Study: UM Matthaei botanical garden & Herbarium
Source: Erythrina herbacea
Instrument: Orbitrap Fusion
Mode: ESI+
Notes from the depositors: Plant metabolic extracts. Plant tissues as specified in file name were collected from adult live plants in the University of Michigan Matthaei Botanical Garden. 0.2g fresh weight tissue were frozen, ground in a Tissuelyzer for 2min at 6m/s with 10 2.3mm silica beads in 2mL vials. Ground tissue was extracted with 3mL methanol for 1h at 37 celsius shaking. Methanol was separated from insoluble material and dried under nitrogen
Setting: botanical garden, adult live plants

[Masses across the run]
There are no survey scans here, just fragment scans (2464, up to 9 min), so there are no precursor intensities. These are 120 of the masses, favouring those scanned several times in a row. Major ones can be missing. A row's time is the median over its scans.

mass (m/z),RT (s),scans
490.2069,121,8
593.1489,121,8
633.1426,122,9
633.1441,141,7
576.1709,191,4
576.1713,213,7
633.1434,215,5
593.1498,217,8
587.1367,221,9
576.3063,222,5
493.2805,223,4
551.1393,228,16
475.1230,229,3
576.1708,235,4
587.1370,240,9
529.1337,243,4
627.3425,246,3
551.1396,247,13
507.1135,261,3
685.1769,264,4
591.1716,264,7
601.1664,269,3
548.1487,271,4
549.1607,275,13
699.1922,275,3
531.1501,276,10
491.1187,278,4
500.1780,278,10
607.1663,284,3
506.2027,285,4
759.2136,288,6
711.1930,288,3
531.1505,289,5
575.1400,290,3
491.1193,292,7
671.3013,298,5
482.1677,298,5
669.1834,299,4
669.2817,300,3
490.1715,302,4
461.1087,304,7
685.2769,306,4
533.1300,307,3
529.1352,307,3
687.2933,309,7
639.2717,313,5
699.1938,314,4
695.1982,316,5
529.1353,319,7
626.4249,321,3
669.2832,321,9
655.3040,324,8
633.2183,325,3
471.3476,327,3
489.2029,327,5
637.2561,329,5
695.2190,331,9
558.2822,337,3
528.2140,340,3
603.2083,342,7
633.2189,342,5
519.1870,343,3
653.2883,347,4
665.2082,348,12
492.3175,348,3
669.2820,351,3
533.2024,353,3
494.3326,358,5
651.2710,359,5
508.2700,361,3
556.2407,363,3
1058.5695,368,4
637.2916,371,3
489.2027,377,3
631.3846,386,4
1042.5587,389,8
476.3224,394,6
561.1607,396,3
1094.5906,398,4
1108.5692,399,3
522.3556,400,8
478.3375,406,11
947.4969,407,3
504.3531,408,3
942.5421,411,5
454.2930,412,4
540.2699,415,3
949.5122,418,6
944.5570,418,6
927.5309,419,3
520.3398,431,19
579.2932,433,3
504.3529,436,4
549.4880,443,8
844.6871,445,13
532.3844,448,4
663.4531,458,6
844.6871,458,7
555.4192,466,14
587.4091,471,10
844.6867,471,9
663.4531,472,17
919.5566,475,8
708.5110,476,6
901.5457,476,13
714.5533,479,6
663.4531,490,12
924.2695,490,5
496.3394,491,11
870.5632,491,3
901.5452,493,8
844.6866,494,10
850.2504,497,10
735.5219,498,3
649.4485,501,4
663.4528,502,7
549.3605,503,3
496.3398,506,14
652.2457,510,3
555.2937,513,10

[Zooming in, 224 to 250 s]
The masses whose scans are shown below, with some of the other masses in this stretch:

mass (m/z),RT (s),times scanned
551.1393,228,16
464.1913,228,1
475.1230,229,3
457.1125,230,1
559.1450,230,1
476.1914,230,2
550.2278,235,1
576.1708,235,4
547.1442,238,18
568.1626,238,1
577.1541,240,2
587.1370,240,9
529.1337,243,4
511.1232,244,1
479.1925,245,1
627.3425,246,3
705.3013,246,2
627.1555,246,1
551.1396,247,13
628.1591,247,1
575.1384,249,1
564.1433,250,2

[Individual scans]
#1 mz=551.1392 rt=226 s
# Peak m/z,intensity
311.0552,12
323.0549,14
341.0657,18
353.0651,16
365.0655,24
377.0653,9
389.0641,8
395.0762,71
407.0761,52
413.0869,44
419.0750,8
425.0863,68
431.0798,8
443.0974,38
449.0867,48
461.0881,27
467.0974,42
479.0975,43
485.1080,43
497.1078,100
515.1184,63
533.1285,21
Likely formula C25H26O14 ([M+H]+, ion C25H27O14+).
Peak formulas, by exact mass:
311.0552 = C17H11O6+
323.0549 = C18H11O6+
341.0657 = C18H13O7+
353.0651 = C19H13O7+ loss of C6H14O7
407.0761 = C22H15O8+
413.0869 = C21H17O9+ loss of C4H10O5
425.0863 = C22H17O9+
443.0974 = C22H19O10+ loss of C3H8O4
449.0867 = C24H17O9+
461.0881 = C25H17O9+
467.0974 = C24H19O10+
479.0975 = C25H19O10+
485.1080 = C24H21O11+
497.1078 = C25H21O11+ loss of 3 H2O
515.1184 = C25H23O12+ loss of 2 H2O
533.1285 = C25H25O13+ loss of H2O
Candidates for C25H26O14 [M+H]+, with the chance of each:
6,8-Di-C-arabionopyranosylluteolin, O=c1cc(-c2ccc(O)c(O)c2)oc2c(C3OCC(O)C(O)C3O)c(O)c(C3OCC(O)C(O)C3O)c(O)c12 0.20
none of these 0.80

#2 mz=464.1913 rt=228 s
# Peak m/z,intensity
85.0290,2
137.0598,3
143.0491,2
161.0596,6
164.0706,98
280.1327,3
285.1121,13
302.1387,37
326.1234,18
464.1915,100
Likely formula C23H29NO9 ([M+H]+, ion C23H30NO9+).
Peak formulas, by exact mass:
161.0596 = C10H9O2+
164.0706 = C9H10NO2+
285.1121 = C17H17O4+ loss of C6H13NO5
302.1387 = C17H20NO4+ loss of C6H10O5
326.1234 = C15H20NO7+ loss of C8H10O2
464.1915 = C23H30NO9+ (precursor)

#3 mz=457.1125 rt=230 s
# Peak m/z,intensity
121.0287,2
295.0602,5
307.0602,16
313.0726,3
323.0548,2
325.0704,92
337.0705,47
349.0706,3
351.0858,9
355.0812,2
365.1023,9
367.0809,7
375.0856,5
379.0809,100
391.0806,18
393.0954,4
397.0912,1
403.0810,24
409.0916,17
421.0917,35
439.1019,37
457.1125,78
The ion is C23H21O10+. May be an in-source fragment.
Peak formulas, by exact mass:
295.0602 = C17H11O5+ loss of C6H10O5
307.0602 = C18H11O5+ loss of C5H10O5
325.0704 = C18H13O6+ loss of C5H8O4
337.0705 = C19H13O6+ loss of C4H8O4
351.0858 = C20H15O6+ loss of C3H6O4
365.1023 = C21H17O6+ loss of C2H4O4
367.0809 = C20H15O7+ loss of C3H6O3
375.0856 = C22H15O6+
379.0809 = C21H15O7+ loss of C2H6O3
391.0806 = C22H15O7+
403.0810 = C23H15O7+ loss of 3 H2O
409.0916 = C22H17O8+ loss of CH4O2
421.0917 = C23H17O8+ loss of 2 H2O
439.1019 = C23H19O9+ loss of H2O
457.1125 = C23H21O10+ (precursor)

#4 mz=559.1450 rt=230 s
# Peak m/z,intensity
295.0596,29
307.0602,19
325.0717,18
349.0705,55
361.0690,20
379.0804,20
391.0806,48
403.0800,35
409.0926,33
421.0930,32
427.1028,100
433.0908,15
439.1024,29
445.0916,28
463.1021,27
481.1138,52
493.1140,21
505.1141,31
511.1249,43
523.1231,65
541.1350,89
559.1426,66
The ion is C27H27O13+.
Peak formulas, by exact mass:
295.0596 = C17H11O5+
307.0602 = C18H11O5+
325.0717 = C18H13O6+
349.0705 = C20H13O6+
391.0806 = C22H15O7+ loss of C5H12O6
409.0926 = C22H17O8+ loss of C5H10O5
421.0930 = C23H17O8+ loss of C4H10O5
427.1028 = C22H19O9+ loss of C5H8O4
439.1024 = C23H19O9+ loss of C4H8O4
445.0916 = C25H17O8+
463.1021 = C25H19O9+
481.1138 = C25H21O10+ loss of C2H6O3
493.1140 = C26H21O10+
505.1141 = C27H21O10+ loss of 3 H2O
511.1249 = C26H23O11+ loss of CH4O2
523.1231 = C27H23O11+ loss of 2 H2O
541.1350 = C27H25O12+ loss of H2O
559.1426 = C27H27O13+ (precursor)

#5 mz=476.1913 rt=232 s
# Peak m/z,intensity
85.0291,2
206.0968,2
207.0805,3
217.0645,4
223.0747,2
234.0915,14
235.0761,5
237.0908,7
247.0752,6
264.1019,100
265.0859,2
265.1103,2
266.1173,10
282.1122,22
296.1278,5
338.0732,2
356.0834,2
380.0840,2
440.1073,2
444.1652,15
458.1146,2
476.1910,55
Likely formula C24H29NO9 ([M+H]+, ion C24H30NO9+).
Peak formulas, by exact mass:
217.0645 = C16H9O+
234.0915 = C16H12NO+
235.0761 = C16H11O2+
237.0908 = C16H13O2+
247.0752 = C17H11O2+
264.1019 = C17H14NO2+
266.1173 = C17H16NO2+
282.1122 = C17H16NO3+ loss of C7H14O6
296.1278 = C18H18NO3+ loss of C6H12O6
444.1652 = C23H26NO8+ loss of CH4O
476.1910 = C24H30NO9+ (precursor)

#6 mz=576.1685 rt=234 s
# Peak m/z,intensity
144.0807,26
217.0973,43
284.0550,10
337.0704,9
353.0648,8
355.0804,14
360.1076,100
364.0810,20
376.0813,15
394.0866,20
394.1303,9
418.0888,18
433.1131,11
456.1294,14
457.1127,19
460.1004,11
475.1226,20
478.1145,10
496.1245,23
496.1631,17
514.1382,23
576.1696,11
Ion formula probably C27H30NO13+. A better scan would help confirm this.
Peak formulas, by exact mass:
144.0807 = C10H10N+
284.0550 = C15H10NO5+
337.0704 = C19H13O6+
360.1076 = C18H18NO7+
364.0810 = C20H14NO6+
418.0888 = C20H18O10+•
433.1131 = C21H21O10+ loss of C6H9NO3
456.1294 = C23H22NO9+ loss of C4H8O4
457.1127 = C23H21O10+ loss of C4H9NO3
460.1004 = C22H20O11+•
475.1226 = C23H23O11+ loss of C4H7NO2
478.1145 = C25H20NO9+
496.1245 = C25H22NO10+
576.1696 = C27H30NO13+ (precursor)

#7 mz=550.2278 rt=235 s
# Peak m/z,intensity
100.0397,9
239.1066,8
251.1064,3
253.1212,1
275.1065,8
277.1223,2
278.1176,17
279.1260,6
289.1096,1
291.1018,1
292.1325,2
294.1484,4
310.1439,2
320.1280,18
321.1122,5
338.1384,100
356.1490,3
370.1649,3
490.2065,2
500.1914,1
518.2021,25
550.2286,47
Likely formula C27H35NO11 ([M+H]+, ion C27H36NO11+).
Peak formulas, by exact mass:
100.0397 = C4H6NO2+
239.1066 = C16H15O2+
275.1065 = C19H15O2+
278.1176 = C18H16NO2+
338.1384 = C20H20NO4+
518.2021 = C26H32NO10+ loss of CH4O
550.2286 = C27H36NO11+ (precursor)

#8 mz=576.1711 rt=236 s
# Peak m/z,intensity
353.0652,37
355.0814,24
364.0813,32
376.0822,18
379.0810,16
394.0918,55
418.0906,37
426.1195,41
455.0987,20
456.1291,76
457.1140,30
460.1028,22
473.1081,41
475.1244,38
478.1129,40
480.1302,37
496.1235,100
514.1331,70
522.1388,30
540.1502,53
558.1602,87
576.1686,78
Ion formula probably C27H30NO13+.
Peak formulas, by exact mass:
353.0652 = C19H13O7+
355.0814 = C19H15O7+
364.0813 = C20H14NO6+
379.0810 = C21H15O7+ loss of C6H15NO6
394.0918 = C21H16NO7+ loss of C6H14O6
418.0906 = C20H18O10+•
426.1195 = C22H20NO8+ loss of C5H10O5
455.0987 = C23H19O10+ loss of C4H11NO3
456.1291 = C23H22NO9+ loss of C4H8O4
457.1140 = C23H21O10+ loss of C4H9NO3
460.1028 = C25H18NO8+
473.1081 = C23H21O11+ loss of C4H9NO2
475.1244 = C23H23O11+ loss of C4H7NO2
478.1129 = C25H20NO9+
480.1302 = C25H22NO9+
496.1235 = C25H22NO10+
522.1388 = C27H24NO10+ loss of 3 H2O
540.1502 = C27H26NO11+ loss of 2 H2O
558.1602 = C27H28NO12+ loss of H2O
576.1686 = C27H30NO13+ (precursor)

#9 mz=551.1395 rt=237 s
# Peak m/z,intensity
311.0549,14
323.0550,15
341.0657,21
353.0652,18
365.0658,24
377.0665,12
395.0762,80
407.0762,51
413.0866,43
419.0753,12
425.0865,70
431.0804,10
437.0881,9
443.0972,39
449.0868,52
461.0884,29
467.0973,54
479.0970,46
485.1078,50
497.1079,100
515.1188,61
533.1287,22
Likely formula C25H26O14 ([M+H]+, ion C25H27O14+).
Peak formulas, by exact mass:
311.0549 = C17H11O6+
323.0550 = C18H11O6+
341.0657 = C18H13O7+
353.0652 = C19H13O7+ loss of C6H14O7
407.0762 = C22H15O8+
413.0866 = C21H17O9+ loss of C4H10O5
419.0753 = C23H15O8+
425.0865 = C22H17O9+
437.0881 = C23H17O9+
443.0972 = C22H19O10+ loss of C3H8O4
449.0868 = C24H17O9+
461.0884 = C25H17O9+
467.0973 = C24H19O10+
479.0970 = C25H19O10+
485.1078 = C24H21O11+
497.1079 = C25H21O11+ loss of 3 H2O
515.1188 = C25H23O12+ loss of 2 H2O
533.1287 = C25H25O13+ loss of H2O
Candidates for C25H26O14 [M+H]+, with the chance of each:
6,8-Di-C-arabionopyranosylluteolin, O=c1cc(-c2ccc(O)c(O)c2)oc2c(C3OCC(O)C(O)C3O)c(O)c(C3OCC(O)C(O)C3O)c(O)c12 0.20
none of these 0.80

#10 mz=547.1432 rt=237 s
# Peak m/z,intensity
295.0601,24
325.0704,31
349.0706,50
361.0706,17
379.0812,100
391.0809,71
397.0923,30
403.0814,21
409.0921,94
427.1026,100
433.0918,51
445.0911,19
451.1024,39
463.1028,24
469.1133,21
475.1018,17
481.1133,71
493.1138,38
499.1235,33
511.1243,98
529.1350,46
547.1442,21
The ion is C26H27O13+. Likely class: Flavonoids.
Peak formulas, by exact mass:
295.0601 = C17H11O5+
325.0704 = C18H13O6+
349.0706 = C20H13O6+ loss of C6H14O7
379.0812 = C21H15O7+ loss of C5H12O6
397.0923 = C21H17O8+ loss of C5H10O5
403.0814 = C23H15O7+
409.0921 = C22H17O8+ loss of C4H10O5
427.1026 = C22H19O9+ loss of C4H8O4
433.0918 = C24H17O8+
445.0911 = C25H17O8+
451.1024 = C24H19O9+
463.1028 = C25H19O9+
469.1133 = C24H21O10+ loss of C2H6O3
475.1018 = C26H19O9+
481.1133 = C25H21O10+
493.1138 = C26H21O10+ loss of 3 H2O
499.1235 = C25H23O11+ loss of CH4O2
511.1243 = C26H23O11+ loss of 2 H2O
529.1350 = C26H25O12+ loss of H2O
547.1442 = C26H27O13+ (precursor)

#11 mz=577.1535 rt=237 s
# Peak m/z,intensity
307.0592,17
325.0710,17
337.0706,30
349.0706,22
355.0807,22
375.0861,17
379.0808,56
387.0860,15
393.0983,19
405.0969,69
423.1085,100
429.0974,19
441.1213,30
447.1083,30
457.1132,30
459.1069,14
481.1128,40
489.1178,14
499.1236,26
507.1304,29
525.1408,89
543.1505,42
Likely formula C27H28O14 ([M+H]+, ion C27H29O14+).
Peak formulas, by exact mass:
325.0710 = C18H13O6+
337.0706 = C19H13O6+
349.0706 = C20H13O6+
355.0807 = C19H15O7+
379.0808 = C21H15O7+ loss of C6H14O7
393.0983 = C22H17O7+ loss of C5H12O7
423.1085 = C23H19O8+ loss of C4H10O6
429.0974 = C25H17O7+
447.1083 = C25H19O8+
457.1132 = C23H21O10+ loss of C4H8O4
459.1069 = C26H19O8+
481.1128 = C25H21O10+
499.1236 = C25H23O11+ loss of C2H6O3

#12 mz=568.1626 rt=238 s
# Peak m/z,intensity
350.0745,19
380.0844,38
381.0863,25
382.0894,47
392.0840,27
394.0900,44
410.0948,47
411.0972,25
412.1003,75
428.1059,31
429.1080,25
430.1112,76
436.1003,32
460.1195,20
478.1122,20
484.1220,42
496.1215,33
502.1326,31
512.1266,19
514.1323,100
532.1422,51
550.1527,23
Mass differences fit H2O to 550.1527, 2 H2O to 532.1422, 3 H2O to 514.1323. No formula scored well. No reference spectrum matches.

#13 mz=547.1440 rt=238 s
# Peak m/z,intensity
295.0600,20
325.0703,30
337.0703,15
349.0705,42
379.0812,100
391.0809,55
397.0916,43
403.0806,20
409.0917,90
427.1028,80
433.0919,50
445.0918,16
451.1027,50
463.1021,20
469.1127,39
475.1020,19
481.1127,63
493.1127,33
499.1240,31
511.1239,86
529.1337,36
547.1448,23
The ion is C26H27O13+.
Peak formulas, by exact mass:
295.0600 = C17H11O5+
325.0703 = C18H13O6+
337.0703 = C19H13O6+
349.0705 = C20H13O6+ loss of C6H14O7
379.0812 = C21H15O7+ loss of C5H12O6
397.0916 = C21H17O8+ loss of C5H10O5
403.0806 = C23H15O7+
409.0917 = C22H17O8+ loss of C4H10O5
427.1028 = C22H19O9+ loss of C4H8O4
433.0919 = C24H17O8+
445.0918 = C25H17O8+
451.1027 = C24H19O9+
463.1021 = C25H19O9+
469.1127 = C24H21O10+ loss of C2H6O3
475.1020 = C26H19O9+
481.1127 = C25H21O10+
493.1127 = C26H21O10+ loss of 3 H2O
499.1240 = C25H23O11+ loss of CH4O2
511.1239 = C26H23O11+ loss of 2 H2O
529.1337 = C26H25O12+ loss of H2O
547.1448 = C26H27O13+ (precursor)

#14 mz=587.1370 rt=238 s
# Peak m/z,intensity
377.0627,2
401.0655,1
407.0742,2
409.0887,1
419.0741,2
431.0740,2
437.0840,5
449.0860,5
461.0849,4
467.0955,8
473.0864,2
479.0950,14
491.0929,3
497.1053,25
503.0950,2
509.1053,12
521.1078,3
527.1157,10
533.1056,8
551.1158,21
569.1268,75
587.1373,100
Formula C26H28O14, ion [M+Na]+. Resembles Schaftoside (O=c1cc(-c2ccc(O)cc2)oc2c(C3OCC(O)C(O)C3O)c(O)c(C3OC(CO)C(O)C(O)C3O)c(O)c12) but not peak for peak; possibly an isomer. Ambiguous: Isoschaftoside (O=c1cc(-c2ccc(O)cc2)oc2c(C3OC(CO)C(O)C(O)C3O)c(O)c(C3OCC(O)C(O)C3O)c(O)c12) fits too.
Peak formulas, by exact mass:
377.0627 = C19H14NaO7+
401.0655 = C23H13O7+
407.0742 = C20H16NaO8+ loss of C6H12O6
419.0741 = C21H16NaO8+ loss of C5H12O6
437.0840 = C21H18NaO9+ loss of C5H10O5
467.0955 = C22H20NaO10+ loss of C4H8O4
479.0950 = C23H20NaO10+ loss of C3H8O4
497.1053 = C23H22NaO11+ loss of C3H6O3
509.1053 = C24H22NaO11+ loss of C2H6O3
527.1157 = C24H24NaO12+ loss of C2H4O2
569.1268 = C26H26NaO13+ loss of H2O
587.1373 = C26H28NaO14+ (precursor)

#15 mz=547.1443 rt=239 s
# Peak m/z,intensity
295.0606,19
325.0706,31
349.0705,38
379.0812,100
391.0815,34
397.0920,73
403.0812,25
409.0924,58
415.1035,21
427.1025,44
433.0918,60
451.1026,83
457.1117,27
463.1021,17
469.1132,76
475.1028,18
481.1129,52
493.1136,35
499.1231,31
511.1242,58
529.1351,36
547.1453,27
The ion is C26H27O13+.
Peak formulas, by exact mass:
295.0606 = C17H11O5+
325.0706 = C18H13O6+
349.0705 = C20H13O6+ loss of C6H14O7
379.0812 = C21H15O7+ loss of C5H12O6
397.0920 = C21H17O8+ loss of C5H10O5
403.0812 = C23H15O7+
409.0924 = C22H17O8+ loss of C4H10O5
415.1035 = C21H19O9+ loss of C5H8O4
427.1025 = C22H19O9+ loss of C4H8O4
433.0918 = C24H17O8+
451.1026 = C24H19O9+
463.1021 = C25H19O9+
469.1132 = C24H21O10+ loss of C2H6O3
475.1028 = C26H19O9+
481.1129 = C25H21O10+
493.1136 = C26H21O10+ loss of 3 H2O
499.1231 = C25H23O11+ loss of CH4O2
511.1242 = C26H23O11+ loss of 2 H2O
529.1351 = C26H25O12+ loss of H2O
547.1453 = C26H27O13+ (precursor)

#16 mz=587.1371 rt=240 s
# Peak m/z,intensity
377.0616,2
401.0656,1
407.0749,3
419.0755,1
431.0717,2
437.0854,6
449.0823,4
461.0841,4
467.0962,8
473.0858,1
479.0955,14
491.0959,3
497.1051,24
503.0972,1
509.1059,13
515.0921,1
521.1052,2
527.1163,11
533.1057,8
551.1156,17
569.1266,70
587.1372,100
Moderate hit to Schaftoside, O=c1cc(-c2ccc(O)cc2)oc2c(C3OCC(O)C(O)C3O)c(O)c(C3OC(CO)C(O)C(O)C3O)c(O)c12; C26H28O14 as [M+Na]+. The formula is firmer than the structure. The spectrum does not separate it from Isoschaftoside (O=c1cc(-c2ccc(O)cc2)oc2c(C3OC(CO)C(O)C(O)C3O)c(O)c(C3OCC(O)C(O)C3O)c(O)c12).
Peak formulas, by exact mass:
401.0656 = C23H13O7+
407.0749 = C20H16NaO8+ loss of C6H12O6
419.0755 = C23H15O8+
437.0854 = C21H18NaO9+ loss of C5H10O5
467.0962 = C22H20NaO10+ loss of C4H8O4
479.0955 = C23H20NaO10+ loss of C3H8O4
497.1051 = C23H22NaO11+ loss of C3H6O3
509.1059 = C24H22NaO11+ loss of C2H6O3
527.1163 = C24H24NaO12+ loss of C2H4O2
569.1266 = C26H26NaO13+ loss of H2O
587.1372 = C26H28NaO14+ (precursor)

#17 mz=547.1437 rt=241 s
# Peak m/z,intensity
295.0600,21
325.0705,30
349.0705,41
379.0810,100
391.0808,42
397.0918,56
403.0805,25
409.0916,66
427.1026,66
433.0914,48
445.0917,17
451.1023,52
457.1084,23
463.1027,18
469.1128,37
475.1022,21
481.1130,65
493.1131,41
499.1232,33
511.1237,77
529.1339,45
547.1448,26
The ion is C26H27O13+.
Peak formulas, by exact mass:
295.0600 = C17H11O5+
325.0705 = C18H13O6+
349.0705 = C20H13O6+ loss of C6H14O7
379.0810 = C21H15O7+ loss of C5H12O6
397.0918 = C21H17O8+ loss of C5H10O5
403.0805 = C23H15O7+
409.0916 = C22H17O8+ loss of C4H10O5
427.1026 = C22H19O9+ loss of C4H8O4
433.0914 = C24H17O8+
445.0917 = C25H17O8+
451.1023 = C24H19O9+
463.1027 = C25H19O9+
469.1128 = C24H21O10+ loss of C2H6O3
475.1022 = C26H19O9+
481.1130 = C25H21O10+
493.1131 = C26H21O10+ loss of 3 H2O
499.1232 = C25H23O11+ loss of CH4O2
511.1237 = C26H23O11+ loss of 2 H2O
529.1339 = C26H25O12+ loss of H2O
547.1448 = C26H27O13+ (precursor)

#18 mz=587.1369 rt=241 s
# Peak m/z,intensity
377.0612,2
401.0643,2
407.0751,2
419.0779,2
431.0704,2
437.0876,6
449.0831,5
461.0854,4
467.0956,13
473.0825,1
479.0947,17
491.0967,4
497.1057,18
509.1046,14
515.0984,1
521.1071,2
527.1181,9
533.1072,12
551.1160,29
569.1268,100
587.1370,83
Formula C26H28O14, ion [M+Na]+. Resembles Schaftoside (O=c1cc(-c2ccc(O)cc2)oc2c(C3OCC(O)C(O)C3O)c(O)c(C3OC(CO)C(O)C(O)C3O)c(O)c12) but not peak for peak; possibly an isomer. Could also be Isoschaftoside (O=c1cc(-c2ccc(O)cc2)oc2c(C3OC(CO)C(O)C(O)C3O)c(O)c(C3OCC(O)C(O)C3O)c(O)c12).
Peak formulas, by exact mass:
407.0751 = C20H16NaO8+ loss of C6H12O6
437.0876 = C23H17O9+
467.0956 = C22H20NaO10+ loss of C4H8O4
479.0947 = C23H20NaO10+ loss of C3H8O4
497.1057 = C23H22NaO11+ loss of C3H6O3
509.1046 = C24H22NaO11+ loss of C2H6O3
569.1268 = C26H26NaO13+ loss of H2O
587.1370 = C26H28NaO14+ (precursor)

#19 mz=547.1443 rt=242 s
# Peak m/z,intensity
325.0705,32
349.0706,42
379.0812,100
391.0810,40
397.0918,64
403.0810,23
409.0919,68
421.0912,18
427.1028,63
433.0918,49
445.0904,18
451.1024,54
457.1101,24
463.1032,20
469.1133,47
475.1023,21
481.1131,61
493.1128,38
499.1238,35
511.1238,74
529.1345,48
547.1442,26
The ion is C26H27O13+.
Peak formulas, by exact mass:
325.0705 = C18H13O6+
349.0706 = C20H13O6+ loss of C6H14O7
379.0812 = C21H15O7+ loss of C5H12O6
397.0918 = C21H17O8+ loss of C5H10O5
403.0810 = C23H15O7+
409.0919 = C22H17O8+ loss of C4H10O5
421.0912 = C23H17O8+
427.1028 = C22H19O9+ loss of C4H8O4
433.0918 = C24H17O8+
451.1024 = C24H19O9+
463.1032 = C25H19O9+
469.1133 = C24H21O10+ loss of C2H6O3
475.1023 = C26H19O9+
481.1131 = C25H21O10+
493.1128 = C26H21O10+ loss of 3 H2O
499.1238 = C25H23O11+ loss of CH4O2
511.1238 = C26H23O11+ loss of 2 H2O
529.1345 = C26H25O12+ loss of H2O
547.1442 = C26H27O13+ (precursor)

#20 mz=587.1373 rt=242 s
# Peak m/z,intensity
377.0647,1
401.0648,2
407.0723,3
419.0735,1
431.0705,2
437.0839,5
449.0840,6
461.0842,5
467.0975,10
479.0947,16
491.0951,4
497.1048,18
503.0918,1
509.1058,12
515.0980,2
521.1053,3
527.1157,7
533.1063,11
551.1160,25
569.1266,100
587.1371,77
[M+Na]+ of C26H28O14. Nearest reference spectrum Schaftoside, O=c1cc(-c2ccc(O)cc2)oc2c(C3OCC(O)C(O)C3O)c(O)c(C3OC(CO)C(O)C(O)C3O)c(O)c12; the fit is partial, so an isomer is as likely. Ambiguous: Isoschaftoside (O=c1cc(-c2ccc(O)cc2)oc2c(C3OC(CO)C(O)C(O)C3O)c(O)c(C3OCC(O)C(O)C3O)c(O)c12) fits too.
Peak formulas, by exact mass:
377.0647 = C19H14NaO7+
401.0648 = C23H13O7+
419.0735 = C21H16NaO8+ loss of C5H12O6
437.0839 = C21H18NaO9+ loss of C5H10O5
449.0840 = C22H18NaO9+ loss of C4H10O5
467.0975 = C24H19O10+
479.0947 = C23H20NaO10+ loss of C3H8O4
497.1048 = C23H22NaO11+ loss of C3H6O3
509.1058 = C24H22NaO11+ loss of C2H6O3
527.1157 = C24H24NaO12+ loss of C2H4O2
569.1266 = C26H26NaO13+ loss of H2O
587.1371 = C26H28NaO14+ (precursor)

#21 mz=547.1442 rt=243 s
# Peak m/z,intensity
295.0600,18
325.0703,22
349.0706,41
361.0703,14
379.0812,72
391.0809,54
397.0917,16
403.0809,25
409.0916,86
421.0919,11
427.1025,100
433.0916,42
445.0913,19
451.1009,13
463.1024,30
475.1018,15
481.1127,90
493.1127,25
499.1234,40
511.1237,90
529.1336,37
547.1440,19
The ion is C26H27O13+.
Peak formulas, by exact mass:
295.0600 = C17H11O5+
325.0703 = C18H13O6+
349.0706 = C20H13O6+ loss of C6H14O7
379.0812 = C21H15O7+ loss of C5H12O6
397.0917 = C21H17O8+ loss of C5H10O5
403.0809 = C23H15O7+
409.0916 = C22H17O8+ loss of C4H10O5
421.0919 = C23H17O8+
427.1025 = C22H19O9+ loss of C4H8O4
433.0916 = C24H17O8+
445.0913 = C25H17O8+
463.1024 = C25H19O9+
475.1018 = C26H19O9+
481.1127 = C25H21O10+
493.1127 = C26H21O10+ loss of 3 H2O
499.1234 = C25H23O11+ loss of CH4O2
511.1237 = C26H23O11+ loss of 2 H2O
529.1336 = C26H25O12+ loss of H2O
547.1440 = C26H27O13+ (precursor)

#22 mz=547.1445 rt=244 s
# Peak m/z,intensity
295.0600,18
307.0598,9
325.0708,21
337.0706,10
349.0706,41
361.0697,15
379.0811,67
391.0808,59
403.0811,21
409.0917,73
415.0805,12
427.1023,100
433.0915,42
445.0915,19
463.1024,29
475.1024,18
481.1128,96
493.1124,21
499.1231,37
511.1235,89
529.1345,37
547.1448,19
The ion is C26H27O13+.
Peak formulas, by exact mass:
295.0600 = C17H11O5+
307.0598 = C18H11O5+
325.0708 = C18H13O6+
337.0706 = C19H13O6+
349.0706 = C20H13O6+ loss of C6H14O7
379.0811 = C21H15O7+ loss of C5H12O6
403.0811 = C23H15O7+
409.0917 = C22H17O8+ loss of C4H10O5
415.0805 = C24H15O7+
427.1023 = C22H19O9+ loss of C4H8O4
433.0915 = C24H17O8+
445.0915 = C25H17O8+
463.1024 = C25H19O9+
475.1024 = C26H19O9+
481.1128 = C25H21O10+
493.1124 = C26H21O10+ loss of 3 H2O
499.1231 = C25H23O11+ loss of CH4O2
511.1235 = C26H23O11+ loss of 2 H2O
529.1345 = C26H25O12+ loss of H2O
547.1448 = C26H27O13+ (precursor)

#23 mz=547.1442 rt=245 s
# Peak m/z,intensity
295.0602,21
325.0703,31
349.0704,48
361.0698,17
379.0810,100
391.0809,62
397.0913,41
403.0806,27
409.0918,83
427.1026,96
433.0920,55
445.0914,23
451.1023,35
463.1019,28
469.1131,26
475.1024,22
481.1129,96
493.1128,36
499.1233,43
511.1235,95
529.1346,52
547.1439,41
The ion is C26H27O13+.
Peak formulas, by exact mass:
295.0602 = C17H11O5+
325.0703 = C18H13O6+
349.0704 = C20H13O6+ loss of C6H14O7
379.0810 = C21H15O7+ loss of C5H12O6
397.0913 = C21H17O8+ loss of C5H10O5
403.0806 = C23H15O7+
409.0918 = C22H17O8+ loss of C4H10O5
427.1026 = C22H19O9+ loss of C4H8O4
433.0920 = C24H17O8+
445.0914 = C25H17O8+
451.1023 = C24H19O9+
463.1019 = C25H19O9+
469.1131 = C24H21O10+ loss of C2H6O3
475.1024 = C26H19O9+
481.1129 = C25H21O10+
493.1128 = C26H21O10+ loss of 3 H2O
499.1233 = C25H23O11+ loss of CH4O2
511.1235 = C26H23O11+ loss of 2 H2O
529.1346 = C26H25O12+ loss of H2O
547.1439 = C26H27O13+ (precursor)

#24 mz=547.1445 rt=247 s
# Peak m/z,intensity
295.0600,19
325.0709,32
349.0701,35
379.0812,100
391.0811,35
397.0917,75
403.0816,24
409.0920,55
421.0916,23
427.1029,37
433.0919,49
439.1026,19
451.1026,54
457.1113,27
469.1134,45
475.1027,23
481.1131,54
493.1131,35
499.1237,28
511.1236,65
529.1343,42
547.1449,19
The ion is C26H27O13+.
Peak formulas, by exact mass:
295.0600 = C17H11O5+
325.0709 = C18H13O6+
349.0701 = C20H13O6+ loss of C6H14O7
379.0812 = C21H15O7+ loss of C5H12O6
397.0917 = C21H17O8+ loss of C5H10O5
403.0816 = C23H15O7+
409.0920 = C22H17O8+ loss of C4H10O5
421.0916 = C23H17O8+
427.1029 = C22H19O9+ loss of C4H8O4
433.0919 = C24H17O8+
439.1026 = C23H19O9+ loss of C3H8O4
451.1026 = C24H19O9+
469.1134 = C24H21O10+ loss of C2H6O3
475.1027 = C26H19O9+
481.1131 = C25H21O10+
493.1131 = C26H21O10+ loss of 3 H2O
499.1237 = C25H23O11+ loss of CH4O2
511.1236 = C26H23O11+ loss of 2 H2O
529.1343 = C26H25O12+ loss of H2O
547.1449 = C26H27O13+ (precursor)

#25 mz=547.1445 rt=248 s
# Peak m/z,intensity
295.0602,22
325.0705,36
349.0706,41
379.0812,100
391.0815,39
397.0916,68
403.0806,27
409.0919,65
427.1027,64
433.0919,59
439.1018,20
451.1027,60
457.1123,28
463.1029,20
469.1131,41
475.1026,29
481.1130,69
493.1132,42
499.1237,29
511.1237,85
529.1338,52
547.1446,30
The ion is C26H27O13+. Likely class: Flavonoids.
Peak formulas, by exact mass:
295.0602 = C17H11O5+
325.0705 = C18H13O6+
349.0706 = C20H13O6+ loss of C6H14O7
379.0812 = C21H15O7+ loss of C5H12O6
397.0916 = C21H17O8+ loss of C5H10O5
403.0806 = C23H15O7+
409.0919 = C22H17O8+ loss of C4H10O5
427.1027 = C22H19O9+ loss of C4H8O4
433.0919 = C24H17O8+
439.1018 = C23H19O9+ loss of C3H8O4
451.1027 = C24H19O9+
457.1123 = C23H21O10+ loss of C3H6O3
463.1029 = C25H19O9+
469.1131 = C24H21O10+ loss of C2H6O3
475.1026 = C26H19O9+
481.1130 = C25H21O10+
493.1132 = C26H21O10+ loss of 3 H2O
499.1237 = C25H23O11+ loss of CH4O2
511.1237 = C26H23O11+ loss of 2 H2O
529.1338 = C26H25O12+ loss of H2O
547.1446 = C26H27O13+ (precursor)

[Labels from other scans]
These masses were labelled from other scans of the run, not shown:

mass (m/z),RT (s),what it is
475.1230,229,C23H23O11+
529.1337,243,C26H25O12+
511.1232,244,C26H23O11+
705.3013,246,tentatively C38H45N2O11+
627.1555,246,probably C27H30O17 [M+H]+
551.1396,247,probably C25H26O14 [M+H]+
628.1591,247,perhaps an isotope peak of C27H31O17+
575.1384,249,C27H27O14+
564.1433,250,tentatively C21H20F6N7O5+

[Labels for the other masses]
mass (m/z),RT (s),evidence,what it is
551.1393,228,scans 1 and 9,probably C25H26O14 [M+H]+
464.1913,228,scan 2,probably C23H29NO9 [M+H]+
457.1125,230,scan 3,C23H21O10+
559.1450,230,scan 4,C27H27O13+
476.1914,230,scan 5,probably C24H29NO9 [M+H]+
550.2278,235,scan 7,probably C27H35NO11 [M+H]+
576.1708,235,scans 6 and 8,tentatively C27H30NO13+
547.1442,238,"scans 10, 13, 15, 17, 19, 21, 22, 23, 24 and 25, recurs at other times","C26H27O13+ (perhaps background, or a peak's tail)"
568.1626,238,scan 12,unknown
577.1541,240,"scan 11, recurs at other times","probably C27H28O14 [M+H]+ (perhaps background, or a peak's tail)"
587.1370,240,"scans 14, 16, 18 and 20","tentatively Schaftoside or an isomer, C26H28O14 [M+Na]+"
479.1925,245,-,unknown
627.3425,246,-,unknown